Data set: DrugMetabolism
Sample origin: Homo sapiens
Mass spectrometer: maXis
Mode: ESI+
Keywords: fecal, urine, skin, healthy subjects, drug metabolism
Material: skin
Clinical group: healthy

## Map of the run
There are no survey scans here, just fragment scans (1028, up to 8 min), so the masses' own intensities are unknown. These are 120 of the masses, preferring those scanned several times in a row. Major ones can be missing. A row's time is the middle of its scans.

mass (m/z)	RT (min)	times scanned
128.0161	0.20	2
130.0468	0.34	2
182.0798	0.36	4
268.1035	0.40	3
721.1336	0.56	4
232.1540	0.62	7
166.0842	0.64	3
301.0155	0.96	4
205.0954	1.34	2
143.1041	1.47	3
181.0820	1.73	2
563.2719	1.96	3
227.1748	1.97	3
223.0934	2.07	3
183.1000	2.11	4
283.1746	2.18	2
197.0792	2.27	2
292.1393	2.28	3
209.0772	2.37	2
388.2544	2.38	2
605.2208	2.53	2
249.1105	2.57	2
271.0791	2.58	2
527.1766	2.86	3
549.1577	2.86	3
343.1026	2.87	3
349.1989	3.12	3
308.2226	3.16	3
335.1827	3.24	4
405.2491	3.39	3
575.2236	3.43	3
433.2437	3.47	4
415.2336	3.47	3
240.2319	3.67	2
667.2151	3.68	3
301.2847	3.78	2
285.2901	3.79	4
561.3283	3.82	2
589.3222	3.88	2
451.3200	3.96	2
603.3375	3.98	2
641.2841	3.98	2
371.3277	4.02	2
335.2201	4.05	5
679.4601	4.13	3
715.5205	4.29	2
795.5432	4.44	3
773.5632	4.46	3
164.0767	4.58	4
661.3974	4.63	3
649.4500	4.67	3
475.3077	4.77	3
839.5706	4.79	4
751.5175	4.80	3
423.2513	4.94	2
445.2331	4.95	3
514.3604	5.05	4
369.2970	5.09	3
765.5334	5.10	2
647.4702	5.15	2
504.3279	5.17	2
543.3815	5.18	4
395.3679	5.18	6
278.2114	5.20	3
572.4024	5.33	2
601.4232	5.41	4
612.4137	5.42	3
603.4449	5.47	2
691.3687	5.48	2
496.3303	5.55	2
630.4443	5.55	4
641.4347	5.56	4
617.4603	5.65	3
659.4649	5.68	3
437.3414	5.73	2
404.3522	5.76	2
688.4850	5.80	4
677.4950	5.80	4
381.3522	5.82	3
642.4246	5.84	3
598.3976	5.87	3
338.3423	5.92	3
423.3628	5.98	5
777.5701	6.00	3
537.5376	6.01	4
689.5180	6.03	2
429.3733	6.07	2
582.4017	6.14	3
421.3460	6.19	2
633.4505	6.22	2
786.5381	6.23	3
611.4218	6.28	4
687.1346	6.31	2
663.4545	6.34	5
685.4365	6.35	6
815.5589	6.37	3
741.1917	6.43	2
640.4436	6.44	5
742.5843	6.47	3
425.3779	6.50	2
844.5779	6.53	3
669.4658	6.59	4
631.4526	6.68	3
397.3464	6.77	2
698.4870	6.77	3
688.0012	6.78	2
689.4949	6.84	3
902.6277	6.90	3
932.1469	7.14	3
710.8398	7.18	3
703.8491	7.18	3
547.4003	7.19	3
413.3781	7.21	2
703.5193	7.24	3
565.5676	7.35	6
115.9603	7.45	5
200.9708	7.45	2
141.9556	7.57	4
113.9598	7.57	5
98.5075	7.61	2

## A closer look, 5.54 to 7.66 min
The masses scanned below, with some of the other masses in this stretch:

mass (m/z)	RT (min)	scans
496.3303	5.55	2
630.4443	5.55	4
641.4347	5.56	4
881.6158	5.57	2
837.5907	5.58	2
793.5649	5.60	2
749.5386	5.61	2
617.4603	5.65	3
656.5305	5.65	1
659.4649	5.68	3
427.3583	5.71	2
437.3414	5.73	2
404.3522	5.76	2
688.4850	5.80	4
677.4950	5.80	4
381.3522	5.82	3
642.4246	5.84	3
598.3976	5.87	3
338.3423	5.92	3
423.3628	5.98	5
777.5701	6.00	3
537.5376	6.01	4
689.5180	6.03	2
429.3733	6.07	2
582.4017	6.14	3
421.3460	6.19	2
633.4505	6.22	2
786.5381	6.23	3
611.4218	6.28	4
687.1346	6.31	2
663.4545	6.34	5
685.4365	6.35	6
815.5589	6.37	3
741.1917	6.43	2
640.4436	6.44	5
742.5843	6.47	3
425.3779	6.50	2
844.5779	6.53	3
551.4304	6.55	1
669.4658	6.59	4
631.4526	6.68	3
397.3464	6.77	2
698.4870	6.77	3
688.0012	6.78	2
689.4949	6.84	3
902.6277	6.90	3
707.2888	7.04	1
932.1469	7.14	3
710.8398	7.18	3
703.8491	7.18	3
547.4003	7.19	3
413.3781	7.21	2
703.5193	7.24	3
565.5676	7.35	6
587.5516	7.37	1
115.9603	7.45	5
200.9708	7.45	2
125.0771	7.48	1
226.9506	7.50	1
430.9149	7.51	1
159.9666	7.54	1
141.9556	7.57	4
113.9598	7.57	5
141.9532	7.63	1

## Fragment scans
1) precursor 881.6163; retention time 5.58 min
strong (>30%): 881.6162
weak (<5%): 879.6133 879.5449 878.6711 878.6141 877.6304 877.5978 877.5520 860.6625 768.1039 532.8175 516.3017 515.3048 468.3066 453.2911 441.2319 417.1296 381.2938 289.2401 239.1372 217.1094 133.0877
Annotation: Best ion formula, uncertain: C44H90NaO15+. This ion alone may not settle the call.

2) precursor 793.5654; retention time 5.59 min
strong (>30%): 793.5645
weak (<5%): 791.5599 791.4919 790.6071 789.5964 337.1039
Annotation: Best ion formula, uncertain: C44H83NaO8P+. This ion alone may not settle the call.

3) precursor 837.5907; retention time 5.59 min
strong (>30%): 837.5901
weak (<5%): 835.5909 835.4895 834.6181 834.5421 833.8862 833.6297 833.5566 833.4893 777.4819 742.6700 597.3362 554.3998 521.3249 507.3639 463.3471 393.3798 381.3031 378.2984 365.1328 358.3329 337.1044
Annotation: Best ion formula, uncertain: C42H86NaO14+. This ion alone may not settle the call.

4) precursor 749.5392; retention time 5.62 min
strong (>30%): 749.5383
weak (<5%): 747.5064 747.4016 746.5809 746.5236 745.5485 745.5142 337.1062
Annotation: Best ion formula, uncertain: C38H78NaO12+. This ion alone may not settle the call.

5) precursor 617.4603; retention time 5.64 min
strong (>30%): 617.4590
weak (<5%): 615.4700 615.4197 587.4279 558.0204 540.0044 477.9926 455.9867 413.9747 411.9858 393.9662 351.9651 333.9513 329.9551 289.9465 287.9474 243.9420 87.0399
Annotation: Best ion formula, uncertain: C32H66NaO9+. This ion alone may not settle the call.

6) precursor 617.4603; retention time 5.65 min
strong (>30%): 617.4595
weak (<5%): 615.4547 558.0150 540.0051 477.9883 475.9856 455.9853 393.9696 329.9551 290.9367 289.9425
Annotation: Best ion formula, uncertain: C32H66NaO9+. This ion alone may not settle the call.

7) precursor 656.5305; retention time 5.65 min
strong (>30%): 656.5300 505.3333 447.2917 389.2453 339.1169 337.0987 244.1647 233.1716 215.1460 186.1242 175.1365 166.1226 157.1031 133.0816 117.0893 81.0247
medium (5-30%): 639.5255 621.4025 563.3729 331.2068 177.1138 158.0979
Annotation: Best ion formula, uncertain: C34H74NO10+. This ion alone may not settle the call.

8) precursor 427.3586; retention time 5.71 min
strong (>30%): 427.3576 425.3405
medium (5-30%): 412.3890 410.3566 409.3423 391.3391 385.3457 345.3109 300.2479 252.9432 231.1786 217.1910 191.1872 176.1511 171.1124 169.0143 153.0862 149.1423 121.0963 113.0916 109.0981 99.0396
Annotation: Best ion formula, uncertain: C29H47O2+.

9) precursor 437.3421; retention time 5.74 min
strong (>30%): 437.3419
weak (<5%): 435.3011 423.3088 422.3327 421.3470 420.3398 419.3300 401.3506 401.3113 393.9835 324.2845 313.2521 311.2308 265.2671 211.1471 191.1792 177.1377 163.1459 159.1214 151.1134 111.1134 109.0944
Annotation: Best ion formula, uncertain: C30H45O2+.

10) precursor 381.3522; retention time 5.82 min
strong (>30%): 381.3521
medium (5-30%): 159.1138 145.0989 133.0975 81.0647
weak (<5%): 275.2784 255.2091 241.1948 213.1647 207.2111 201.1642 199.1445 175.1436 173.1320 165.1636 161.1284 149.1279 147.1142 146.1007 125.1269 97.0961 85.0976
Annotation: Best ion formula, uncertain: C28H45+. This scan alone may not settle the call.

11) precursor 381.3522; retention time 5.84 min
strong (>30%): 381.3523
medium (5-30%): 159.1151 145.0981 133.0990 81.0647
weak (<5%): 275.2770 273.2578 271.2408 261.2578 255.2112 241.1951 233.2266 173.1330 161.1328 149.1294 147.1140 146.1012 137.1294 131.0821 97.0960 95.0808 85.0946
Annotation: Best ion formula, uncertain: C28H45+. This scan alone may not settle the call.

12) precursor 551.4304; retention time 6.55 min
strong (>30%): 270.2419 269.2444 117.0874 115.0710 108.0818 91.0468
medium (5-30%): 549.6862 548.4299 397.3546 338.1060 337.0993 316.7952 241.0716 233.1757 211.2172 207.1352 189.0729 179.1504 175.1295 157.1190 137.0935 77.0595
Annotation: Small ions: 108.0818 C7H10N+, 77.0595 C3H9O2+.

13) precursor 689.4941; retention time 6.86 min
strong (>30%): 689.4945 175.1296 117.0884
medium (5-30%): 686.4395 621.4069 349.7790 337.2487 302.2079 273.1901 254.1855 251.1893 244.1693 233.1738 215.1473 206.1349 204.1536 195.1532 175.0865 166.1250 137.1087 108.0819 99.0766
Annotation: Small ions: 108.0819 C7H10N+.

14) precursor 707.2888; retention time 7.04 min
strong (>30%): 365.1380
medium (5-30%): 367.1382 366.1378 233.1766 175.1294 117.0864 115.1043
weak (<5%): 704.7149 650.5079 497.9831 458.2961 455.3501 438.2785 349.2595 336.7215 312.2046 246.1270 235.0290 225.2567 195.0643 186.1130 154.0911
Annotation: No annotation.

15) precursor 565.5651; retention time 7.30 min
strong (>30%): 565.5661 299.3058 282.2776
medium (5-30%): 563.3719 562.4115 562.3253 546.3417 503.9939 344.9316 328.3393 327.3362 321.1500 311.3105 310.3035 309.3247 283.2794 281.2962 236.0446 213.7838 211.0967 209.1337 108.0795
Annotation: [M+H]+ of C36H72N2O2; a weak lead is N-[2-(hexadecanoylamino)ethyl]octadecanamide, CCCCCCCCCCCCCCCCCC(=O)NCCNC(=O)CCCCCCCCCCCCCCC or something close to it. This scan alone may not settle the call. (p = 0.69).
Peaks:
m/z 565.5661 C36H73N2O2+ precursor
m/z 327.3362 C20H43N2O+
m/z 309.3247 C20H41N2+
m/z 299.3058 C18H39N2O+
m/z 282.2776 C18H36NO+
m/z 281.2962 C18H37N2+
m/z 108.0795 C7H10N+

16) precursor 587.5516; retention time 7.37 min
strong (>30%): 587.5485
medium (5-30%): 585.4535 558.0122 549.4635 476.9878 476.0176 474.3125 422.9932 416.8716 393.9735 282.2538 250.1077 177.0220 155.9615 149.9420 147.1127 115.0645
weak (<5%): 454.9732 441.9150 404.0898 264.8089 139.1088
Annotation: Appears at about the same time as scan 15, and together they fit one molecule, C36H72N2O2, as [M+H]+ there and [M+Na]+ here. The ion is then C36H72N2NaO2+.

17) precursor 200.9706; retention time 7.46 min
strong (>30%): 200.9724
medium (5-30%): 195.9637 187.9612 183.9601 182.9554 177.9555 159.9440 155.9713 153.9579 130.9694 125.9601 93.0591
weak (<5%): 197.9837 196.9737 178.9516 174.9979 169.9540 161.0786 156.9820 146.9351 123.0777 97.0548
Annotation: Likely inorganic or metal-containing ion. This scan alone may not settle the call. (p = 0.78)

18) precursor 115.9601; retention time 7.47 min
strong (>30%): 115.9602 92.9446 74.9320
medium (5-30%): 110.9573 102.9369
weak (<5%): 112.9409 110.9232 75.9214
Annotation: Likely inorganic or metal-containing ion. (p = 0.80)

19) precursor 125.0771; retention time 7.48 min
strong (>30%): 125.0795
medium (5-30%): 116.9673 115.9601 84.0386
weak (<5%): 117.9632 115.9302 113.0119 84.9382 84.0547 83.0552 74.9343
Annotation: Likely inorganic or metal-containing ion. (p = 0.80)

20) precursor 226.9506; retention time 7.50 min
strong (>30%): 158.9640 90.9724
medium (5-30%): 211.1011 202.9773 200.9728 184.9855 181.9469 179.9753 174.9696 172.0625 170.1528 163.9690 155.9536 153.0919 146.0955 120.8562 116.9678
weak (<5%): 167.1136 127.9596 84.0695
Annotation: Likely salt cluster ion. (p = 0.80)

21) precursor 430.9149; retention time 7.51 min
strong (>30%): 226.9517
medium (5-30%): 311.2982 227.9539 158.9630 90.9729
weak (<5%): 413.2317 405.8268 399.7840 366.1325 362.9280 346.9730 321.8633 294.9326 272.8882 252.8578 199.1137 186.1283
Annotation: Likely salt cluster ion. (p = 0.80)

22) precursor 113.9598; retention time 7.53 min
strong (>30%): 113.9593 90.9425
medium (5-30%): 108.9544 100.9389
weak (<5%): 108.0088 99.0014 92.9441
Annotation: Likely inorganic or metal-containing ion. (p = 0.80)

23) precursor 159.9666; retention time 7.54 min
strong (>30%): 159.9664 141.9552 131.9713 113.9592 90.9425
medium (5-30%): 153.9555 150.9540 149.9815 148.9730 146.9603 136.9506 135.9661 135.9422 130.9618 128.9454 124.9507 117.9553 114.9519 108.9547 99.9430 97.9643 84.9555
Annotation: Likely inorganic or metal-containing ion. This scan alone may not settle the call. (p = 0.78)

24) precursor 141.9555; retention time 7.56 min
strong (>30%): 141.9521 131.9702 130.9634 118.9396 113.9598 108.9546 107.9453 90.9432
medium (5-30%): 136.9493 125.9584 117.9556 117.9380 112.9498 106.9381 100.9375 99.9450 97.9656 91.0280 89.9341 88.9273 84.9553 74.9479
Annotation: Likely inorganic or metal-containing ion. (p = 0.80)

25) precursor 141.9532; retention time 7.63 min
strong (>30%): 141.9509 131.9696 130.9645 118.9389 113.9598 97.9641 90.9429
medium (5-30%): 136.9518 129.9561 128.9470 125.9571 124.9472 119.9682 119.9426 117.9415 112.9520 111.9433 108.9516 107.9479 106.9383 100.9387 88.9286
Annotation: Likely inorganic or metal-containing ion. (p = 0.80)

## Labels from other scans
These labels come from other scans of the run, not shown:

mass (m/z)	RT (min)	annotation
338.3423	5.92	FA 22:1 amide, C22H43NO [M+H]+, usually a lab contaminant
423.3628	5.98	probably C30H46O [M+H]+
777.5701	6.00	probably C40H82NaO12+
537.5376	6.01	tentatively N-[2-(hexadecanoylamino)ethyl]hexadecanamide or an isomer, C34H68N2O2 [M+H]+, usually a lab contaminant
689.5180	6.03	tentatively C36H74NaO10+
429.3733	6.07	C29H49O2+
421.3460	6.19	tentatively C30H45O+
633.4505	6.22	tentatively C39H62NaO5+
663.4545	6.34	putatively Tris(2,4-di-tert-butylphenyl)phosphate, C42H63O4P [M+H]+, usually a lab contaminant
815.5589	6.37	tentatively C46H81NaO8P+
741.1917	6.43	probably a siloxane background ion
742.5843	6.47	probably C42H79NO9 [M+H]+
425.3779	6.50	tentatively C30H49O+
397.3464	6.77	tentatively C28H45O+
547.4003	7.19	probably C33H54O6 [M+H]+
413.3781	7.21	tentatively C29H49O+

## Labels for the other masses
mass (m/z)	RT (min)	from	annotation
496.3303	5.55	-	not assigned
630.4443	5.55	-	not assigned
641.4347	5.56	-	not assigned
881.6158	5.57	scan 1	tentatively C44H90NaO15+
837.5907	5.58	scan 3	tentatively C42H86NaO14+
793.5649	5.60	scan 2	tentatively C44H83NaO8P+
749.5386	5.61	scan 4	tentatively C38H78NaO12+
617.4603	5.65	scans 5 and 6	tentatively C32H66NaO9+
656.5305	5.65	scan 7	tentatively C34H74NO10+
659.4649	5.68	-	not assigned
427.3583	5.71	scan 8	tentatively C29H47O2+
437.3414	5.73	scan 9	tentatively C30H45O2+
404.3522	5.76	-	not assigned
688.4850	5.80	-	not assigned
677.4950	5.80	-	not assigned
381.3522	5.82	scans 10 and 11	tentatively C28H45+
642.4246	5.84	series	probably a PEG-type polymer or detergent, one of a series 44.026 Da apart in neutral mass
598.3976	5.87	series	probably a PEG-type polymer or detergent, one of a series 44.026 Da apart in neutral mass
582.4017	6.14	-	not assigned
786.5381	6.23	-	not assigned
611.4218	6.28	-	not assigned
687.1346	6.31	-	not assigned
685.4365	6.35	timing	probably [M+Na]+ of the molecule that gives 663.4545 (putatively Tris(2,4-di-tert-butylphenyl)phosphate), usually a lab contaminant
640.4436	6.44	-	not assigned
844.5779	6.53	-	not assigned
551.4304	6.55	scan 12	not assigned
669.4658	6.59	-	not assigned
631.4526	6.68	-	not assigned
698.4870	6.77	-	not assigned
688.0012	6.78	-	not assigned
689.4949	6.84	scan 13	not assigned
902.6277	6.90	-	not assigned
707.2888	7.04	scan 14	not assigned
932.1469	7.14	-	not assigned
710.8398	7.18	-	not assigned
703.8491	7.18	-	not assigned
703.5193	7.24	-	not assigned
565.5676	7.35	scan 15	tentatively N-[2-(hexadecanoylamino)ethyl]octadecanamide or an isomer, C36H72N2O2 [M+H]+, usually a lab contaminant
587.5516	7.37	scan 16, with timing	probably [M+Na]+ of the molecule that gives 565.5676 (tentatively N-[2-(hexadecanoylamino)ethyl]octadecanamide or an isomer), usually a lab contaminant
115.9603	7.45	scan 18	probably an inorganic or metal-containing ion
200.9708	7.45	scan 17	probably an inorganic or metal-containing ion
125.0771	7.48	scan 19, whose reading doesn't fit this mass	not assigned
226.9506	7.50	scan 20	probably a salt cluster ion
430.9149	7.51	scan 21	probably a salt cluster ion
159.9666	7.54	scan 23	probably an inorganic or metal-containing ion
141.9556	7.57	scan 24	probably an inorganic or metal-containing ion
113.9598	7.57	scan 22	probably an inorganic or metal-containing ion
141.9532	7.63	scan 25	probably an inorganic or metal-containing ion

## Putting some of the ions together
- At 6.34 min, 2 masses probably come from one molecule, putatively Tris(2,4-di-tert-butylphenyl)phosphate (C42H63O4P), usually a lab contaminant: 663.4545 [M+H]+ and 685.4365 [M+Na]+.
- At 7.35 min, 2 masses probably come from one molecule, tentatively N-[2-(hexadecanoylamino)ethyl]octadecanamide or an isomer (C36H72N2O2), usually a lab contaminant: 565.5676 [M+H]+ and 587.5516 [M+Na]+.